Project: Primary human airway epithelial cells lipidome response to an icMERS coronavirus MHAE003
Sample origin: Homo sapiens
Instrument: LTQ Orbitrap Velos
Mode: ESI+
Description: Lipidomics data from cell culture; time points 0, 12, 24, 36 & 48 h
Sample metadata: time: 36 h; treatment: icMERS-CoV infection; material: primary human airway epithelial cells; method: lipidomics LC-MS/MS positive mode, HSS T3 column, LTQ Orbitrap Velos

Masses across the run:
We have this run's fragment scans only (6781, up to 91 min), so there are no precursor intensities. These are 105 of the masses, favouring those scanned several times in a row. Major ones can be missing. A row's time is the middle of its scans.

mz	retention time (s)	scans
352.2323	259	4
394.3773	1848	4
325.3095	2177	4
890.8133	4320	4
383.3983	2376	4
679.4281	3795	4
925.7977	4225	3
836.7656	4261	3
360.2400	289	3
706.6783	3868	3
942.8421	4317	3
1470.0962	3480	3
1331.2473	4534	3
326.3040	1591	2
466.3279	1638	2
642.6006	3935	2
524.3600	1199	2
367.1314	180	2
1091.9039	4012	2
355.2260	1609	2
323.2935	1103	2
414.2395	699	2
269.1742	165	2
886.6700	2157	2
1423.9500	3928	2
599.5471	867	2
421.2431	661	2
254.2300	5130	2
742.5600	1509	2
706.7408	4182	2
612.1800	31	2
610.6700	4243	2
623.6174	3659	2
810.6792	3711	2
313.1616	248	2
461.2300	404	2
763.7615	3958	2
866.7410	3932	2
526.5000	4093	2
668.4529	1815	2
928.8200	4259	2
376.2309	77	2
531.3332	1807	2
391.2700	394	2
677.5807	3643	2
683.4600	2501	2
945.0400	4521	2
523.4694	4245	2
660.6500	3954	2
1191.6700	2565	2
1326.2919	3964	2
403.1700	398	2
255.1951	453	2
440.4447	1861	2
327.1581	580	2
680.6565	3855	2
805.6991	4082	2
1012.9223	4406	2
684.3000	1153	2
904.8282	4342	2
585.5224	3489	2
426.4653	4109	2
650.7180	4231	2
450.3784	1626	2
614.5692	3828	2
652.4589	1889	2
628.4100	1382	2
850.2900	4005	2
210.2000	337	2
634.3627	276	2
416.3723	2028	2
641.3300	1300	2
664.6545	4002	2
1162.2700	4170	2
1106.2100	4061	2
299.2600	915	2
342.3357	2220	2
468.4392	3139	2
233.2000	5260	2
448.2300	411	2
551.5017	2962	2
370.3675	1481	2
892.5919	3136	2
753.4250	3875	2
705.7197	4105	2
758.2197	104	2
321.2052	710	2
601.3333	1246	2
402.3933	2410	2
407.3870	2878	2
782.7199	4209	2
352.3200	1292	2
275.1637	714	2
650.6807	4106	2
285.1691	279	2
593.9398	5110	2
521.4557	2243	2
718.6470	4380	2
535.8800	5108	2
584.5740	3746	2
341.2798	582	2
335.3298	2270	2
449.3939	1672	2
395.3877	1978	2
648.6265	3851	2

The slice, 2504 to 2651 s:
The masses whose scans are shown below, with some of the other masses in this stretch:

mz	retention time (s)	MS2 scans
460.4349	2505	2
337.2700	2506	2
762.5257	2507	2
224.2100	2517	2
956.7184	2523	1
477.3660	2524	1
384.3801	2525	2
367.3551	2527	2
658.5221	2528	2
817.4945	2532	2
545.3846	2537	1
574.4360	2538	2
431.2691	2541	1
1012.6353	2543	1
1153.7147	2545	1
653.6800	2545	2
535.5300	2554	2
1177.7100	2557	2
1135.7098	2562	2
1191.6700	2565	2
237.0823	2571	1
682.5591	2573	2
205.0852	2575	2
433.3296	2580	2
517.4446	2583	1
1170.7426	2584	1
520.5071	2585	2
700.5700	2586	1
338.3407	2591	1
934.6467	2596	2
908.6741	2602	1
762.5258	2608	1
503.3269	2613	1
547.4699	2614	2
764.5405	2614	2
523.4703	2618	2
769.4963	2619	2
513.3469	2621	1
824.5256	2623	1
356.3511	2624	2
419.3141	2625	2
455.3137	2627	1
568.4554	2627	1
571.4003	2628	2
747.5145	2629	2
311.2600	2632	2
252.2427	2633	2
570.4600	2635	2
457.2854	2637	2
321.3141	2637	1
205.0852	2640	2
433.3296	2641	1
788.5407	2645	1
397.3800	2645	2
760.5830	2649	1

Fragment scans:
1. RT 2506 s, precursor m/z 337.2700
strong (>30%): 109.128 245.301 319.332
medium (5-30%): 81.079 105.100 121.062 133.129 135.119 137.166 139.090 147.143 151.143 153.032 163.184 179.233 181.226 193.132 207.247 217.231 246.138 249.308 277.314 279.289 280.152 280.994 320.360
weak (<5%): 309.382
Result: Ion formula C21H37O3+; adduct and structure open. A better scan would help confirm this. Some main peaks are unassigned, so the spectrum may be mixed.

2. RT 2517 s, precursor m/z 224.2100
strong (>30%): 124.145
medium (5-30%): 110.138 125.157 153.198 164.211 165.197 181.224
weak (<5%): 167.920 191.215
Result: Ion formula C13H26N3+; adduct and structure open. A better scan would help confirm this. Some main peaks are unassigned, so the spectrum may be mixed.

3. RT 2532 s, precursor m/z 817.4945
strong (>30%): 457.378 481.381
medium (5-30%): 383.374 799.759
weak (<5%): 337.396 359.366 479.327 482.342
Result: Best ion formula, uncertain: C44H75NaO10P+.

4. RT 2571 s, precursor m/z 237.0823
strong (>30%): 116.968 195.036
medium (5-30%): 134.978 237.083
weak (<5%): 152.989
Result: Likely inorganic or metal-containing ion.

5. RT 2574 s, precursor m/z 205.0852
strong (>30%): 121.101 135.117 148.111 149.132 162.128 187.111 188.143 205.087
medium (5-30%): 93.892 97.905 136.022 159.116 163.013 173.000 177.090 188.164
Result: Best ion formula, uncertain: C12H13O3+. The call may need more than this one scan.

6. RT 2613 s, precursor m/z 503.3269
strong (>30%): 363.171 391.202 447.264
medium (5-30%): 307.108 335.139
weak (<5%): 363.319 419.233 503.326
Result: Tentatively bis(2,4-ditert-butylphenyl) ethyl phosphate, CCOP(=O)(Oc1ccc(C(C)(C)C)cc1C(C)(C)C)Oc1ccc(C(C)(C)C)cc1C(C)(C)C (C30H47O4P, [M+H]+).
Possible structures for C30H47O4P [M+H]+ (probability):
- bis(2,4-ditert-butylphenyl) ethyl phosphate, CCOP(=O)(Oc1ccc(C(C)(C)C)cc1C(C)(C)C)Oc1ccc(C(C)(C)C)cc1C(C)(C)C (0.65)
- none of these (0.35)
Peaks:
- m/z 307.108 C16H20O4P+
- m/z 335.139 C18H24O4P+
- m/z 363.171 C20H28O4P+
- m/z 391.202 C22H32O4P+
- m/z 447.264 C26H40O4P+
- m/z 503.326 C30H48O4P+ (precursor)

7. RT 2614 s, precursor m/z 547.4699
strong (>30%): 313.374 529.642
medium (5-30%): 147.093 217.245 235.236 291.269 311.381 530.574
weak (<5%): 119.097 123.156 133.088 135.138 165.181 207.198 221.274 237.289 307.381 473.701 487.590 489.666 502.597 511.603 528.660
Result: Ion formula C35H63O4+; adduct and structure open. A better scan would help confirm this. Some main peaks are unassigned, so the spectrum may be mixed.

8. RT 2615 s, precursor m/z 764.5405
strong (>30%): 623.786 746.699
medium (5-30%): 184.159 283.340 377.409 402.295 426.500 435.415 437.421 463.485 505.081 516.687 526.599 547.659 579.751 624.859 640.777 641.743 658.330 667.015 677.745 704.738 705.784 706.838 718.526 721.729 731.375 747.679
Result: Best ion formula, uncertain: C40H79NO10P+. Some main peaks are unassigned, so the spectrum may be mixed.

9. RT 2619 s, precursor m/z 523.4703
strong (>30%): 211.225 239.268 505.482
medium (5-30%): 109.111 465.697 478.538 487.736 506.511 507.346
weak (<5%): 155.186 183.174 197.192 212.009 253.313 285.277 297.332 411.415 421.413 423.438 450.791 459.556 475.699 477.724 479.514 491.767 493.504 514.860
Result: Ion formula C33H63O4+; adduct and structure open. A better scan would help confirm this.

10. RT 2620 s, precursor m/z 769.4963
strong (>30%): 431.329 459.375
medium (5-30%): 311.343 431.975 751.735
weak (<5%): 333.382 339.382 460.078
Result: Best ion formula, uncertain: C40H75NaO10P+. This ion alone may not settle the call.
Peaks:
- m/z 431.329 C24H48O4P+

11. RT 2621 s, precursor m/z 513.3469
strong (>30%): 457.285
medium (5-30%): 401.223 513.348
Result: Best ion formula, uncertain: C32H50O3P+.
Possible structures for C32H49O3P [M+H]+ (probability):
- CC(C)COp1oc2c(C(C)(C)C)cc(C(C)(C)C)cc2c2cc(C(C)(C)C)cc(C(C)(C)C)c2o1 (0.12)
- CCCCOp1oc2c(C(C)(C)C)cc(C(C)(C)C)cc2c2cc(C(C)(C)C)cc(C(C)(C)C)c2o1 (in silico) (0.08)
- CC(C)COp1oc2c(CC(C)C)cc(CC(C)C)cc2c2cc(CC(C)C)cc(CC(C)C)c2o1 (0.04)
- none of these (0.76)
Peaks:
- m/z 401.223 C24H34O3P+
- m/z 457.285 C28H42O3P+
- m/z 513.348 C32H50O3P+ (precursor)

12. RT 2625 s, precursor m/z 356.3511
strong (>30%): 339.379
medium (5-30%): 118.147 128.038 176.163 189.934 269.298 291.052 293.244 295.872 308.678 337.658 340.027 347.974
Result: Ion formula C22H46NO2+; adduct and structure open. Some main peaks are unassigned, so the spectrum may be mixed.

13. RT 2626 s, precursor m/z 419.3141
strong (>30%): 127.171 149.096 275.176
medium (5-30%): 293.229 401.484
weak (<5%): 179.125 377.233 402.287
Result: Ion formula C26H43O4+; adduct and structure open. A better scan would help confirm this. Some main peaks are unassigned, so the spectrum may be mixed.

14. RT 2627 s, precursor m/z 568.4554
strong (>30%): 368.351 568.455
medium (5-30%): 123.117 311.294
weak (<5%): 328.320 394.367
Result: Ion C33H62NO6+, likely [M+H]+ of C33H61NO6; structure open.
Possible structures for C33H61NO6 [M+H]+ (probability):
- CCCCCCCCCCCCCCCCCC(=O)OCCN1C(C)(C)CC(OC(=O)CCC(=O)O)CC1(C)C (in silico) (0.21)
- none of these (0.79)
Peaks:
- m/z 123.117 C9H15+
- m/z 311.294 C20H39O2+
- m/z 368.351 C23H46NO2+
- m/z 394.367 C25H48NO2+
- m/z 568.455 C33H62NO6+ (precursor)

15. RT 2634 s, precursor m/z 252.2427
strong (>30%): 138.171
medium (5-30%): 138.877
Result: Ion formula C15H30N3+; adduct and structure open. A better scan would help confirm this. Some main peaks are unassigned, so the spectrum may be mixed.

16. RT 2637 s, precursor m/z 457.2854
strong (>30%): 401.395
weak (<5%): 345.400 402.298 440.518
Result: Best ion formula, uncertain: C28H42O3P+. A better scan would help confirm this. Some main peaks are unassigned, so the spectrum may be mixed.

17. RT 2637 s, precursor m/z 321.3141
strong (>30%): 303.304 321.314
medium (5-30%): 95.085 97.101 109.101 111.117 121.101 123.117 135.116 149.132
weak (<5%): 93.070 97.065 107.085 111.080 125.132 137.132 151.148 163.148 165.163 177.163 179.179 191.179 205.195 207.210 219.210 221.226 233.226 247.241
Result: Ion formula C22H41O+; adduct and structure open. Class: Fatty Acyls.
Peaks:
- m/z 95.085 C7H11+
- m/z 97.101 C7H13+
- m/z 107.085 C8H11+
- m/z 109.101 C8H13+
- m/z 111.080 C7H11O+
- m/z 111.117 C8H15+
- m/z 121.101 C9H13+
- m/z 123.117 C9H15+
- m/z 125.132 C9H17+
- m/z 135.116 C10H15+
- m/z 137.132 C10H17+
- m/z 149.132 C11H17+
- m/z 151.148 C11H19+
- m/z 163.148 C12H19+
- m/z 165.163 C12H21+
- m/z 177.163 C13H21+
- m/z 191.179 C14H23+
- m/z 205.195 C15H25+
- m/z 207.210 C15H27+
- m/z 219.210 C16H27+
- m/z 233.226 C17H29+
- m/z 247.241 C18H31+
- m/z 303.304 C22H39+
- m/z 321.314 C22H41O+ (precursor)

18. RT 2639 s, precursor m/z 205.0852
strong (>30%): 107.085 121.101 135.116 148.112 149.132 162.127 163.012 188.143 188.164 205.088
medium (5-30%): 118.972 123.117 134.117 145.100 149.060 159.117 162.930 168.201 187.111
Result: Best ion formula, uncertain: C12H13O3+. A better scan would help confirm this.

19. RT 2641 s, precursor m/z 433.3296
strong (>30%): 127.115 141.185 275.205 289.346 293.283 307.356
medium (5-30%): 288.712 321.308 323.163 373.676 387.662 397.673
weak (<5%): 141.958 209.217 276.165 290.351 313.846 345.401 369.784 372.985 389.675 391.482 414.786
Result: Best ion formula, uncertain: C27H45O4+. A better scan would help confirm this. Some main peaks are unassigned, so the spectrum may be mixed.

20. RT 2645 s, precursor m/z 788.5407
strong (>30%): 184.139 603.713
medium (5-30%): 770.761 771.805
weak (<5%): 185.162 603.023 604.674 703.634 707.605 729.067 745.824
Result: Best ion formula, uncertain: C42H79NO10P+. Some main peaks are unassigned, so the spectrum may be mixed.

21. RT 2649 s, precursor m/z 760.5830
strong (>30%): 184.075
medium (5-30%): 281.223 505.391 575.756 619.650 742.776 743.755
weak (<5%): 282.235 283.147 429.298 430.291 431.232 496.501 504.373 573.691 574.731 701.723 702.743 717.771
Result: Level 3: PC 34:1 | C42H82NO8P | [M+H]+. Sum composition; the individual chains are not resolved.
Peaks:
- m/z 281.223 C14H34O3P+

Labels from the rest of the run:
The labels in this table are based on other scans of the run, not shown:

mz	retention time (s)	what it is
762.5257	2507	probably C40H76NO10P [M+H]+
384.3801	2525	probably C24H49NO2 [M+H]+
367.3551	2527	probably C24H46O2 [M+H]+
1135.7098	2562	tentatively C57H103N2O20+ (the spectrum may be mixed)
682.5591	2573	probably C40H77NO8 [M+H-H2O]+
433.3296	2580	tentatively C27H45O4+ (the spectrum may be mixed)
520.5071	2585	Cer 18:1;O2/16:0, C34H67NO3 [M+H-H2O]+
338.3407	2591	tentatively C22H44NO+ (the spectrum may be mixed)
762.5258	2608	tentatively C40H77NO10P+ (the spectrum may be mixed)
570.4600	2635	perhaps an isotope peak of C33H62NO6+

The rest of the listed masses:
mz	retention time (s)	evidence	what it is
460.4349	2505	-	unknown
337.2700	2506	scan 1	probably C21H37O3+ (the spectrum may be mixed)
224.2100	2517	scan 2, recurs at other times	probably C13H26N3+ (the spectrum may be mixed) (perhaps background, or a peak's tail)
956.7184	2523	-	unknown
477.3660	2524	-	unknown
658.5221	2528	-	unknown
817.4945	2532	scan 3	tentatively C44H75NaO10P+
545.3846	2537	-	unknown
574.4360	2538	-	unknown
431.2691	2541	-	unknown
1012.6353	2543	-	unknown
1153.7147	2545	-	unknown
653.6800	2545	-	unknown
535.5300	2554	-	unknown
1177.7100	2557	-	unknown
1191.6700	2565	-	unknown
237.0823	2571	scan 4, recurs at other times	probably an inorganic or metal-containing ion (perhaps background, or a peak's tail)
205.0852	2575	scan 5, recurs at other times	tentatively C12H13O3+ (perhaps background, or a peak's tail)
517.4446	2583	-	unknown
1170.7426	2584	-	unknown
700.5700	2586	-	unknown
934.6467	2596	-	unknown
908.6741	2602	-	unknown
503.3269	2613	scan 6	tentatively bis(2,4-ditert-butylphenyl) ethyl phosphate, C30H47O4P [M+H]+, usually a lab contaminant
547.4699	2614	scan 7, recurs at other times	probably C35H63O4+ (the spectrum may be mixed) (perhaps background, or a peak's tail)
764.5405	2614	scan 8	tentatively C40H79NO10P+ (the spectrum may be mixed)
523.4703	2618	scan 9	probably C33H63O4+
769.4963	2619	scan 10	tentatively C40H75NaO10P+
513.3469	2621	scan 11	tentatively C32H50O3P+
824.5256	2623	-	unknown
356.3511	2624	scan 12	probably C22H46NO2+ (the spectrum may be mixed)
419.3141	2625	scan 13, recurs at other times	probably C26H43O4+ (the spectrum may be mixed) (perhaps background, or a peak's tail)
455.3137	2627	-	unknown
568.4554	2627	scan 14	probably C33H61NO6 [M+H]+
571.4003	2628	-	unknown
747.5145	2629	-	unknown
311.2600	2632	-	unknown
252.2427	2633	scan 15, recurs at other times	probably C15H30N3+ (the spectrum may be mixed) (perhaps background, or a peak's tail)
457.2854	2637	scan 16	tentatively C28H42O3P+ (the spectrum may be mixed)
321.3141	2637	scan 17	C22H41O+
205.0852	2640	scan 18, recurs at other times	tentatively C12H13O3+ (perhaps background, or a peak's tail)
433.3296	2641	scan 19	tentatively C27H45O4+ (the spectrum may be mixed)
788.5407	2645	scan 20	tentatively C42H79NO10P+ (the spectrum may be mixed)
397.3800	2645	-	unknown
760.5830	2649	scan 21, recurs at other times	PC 34:1, C42H82NO8P [M+H]+ (perhaps background, or a peak's tail)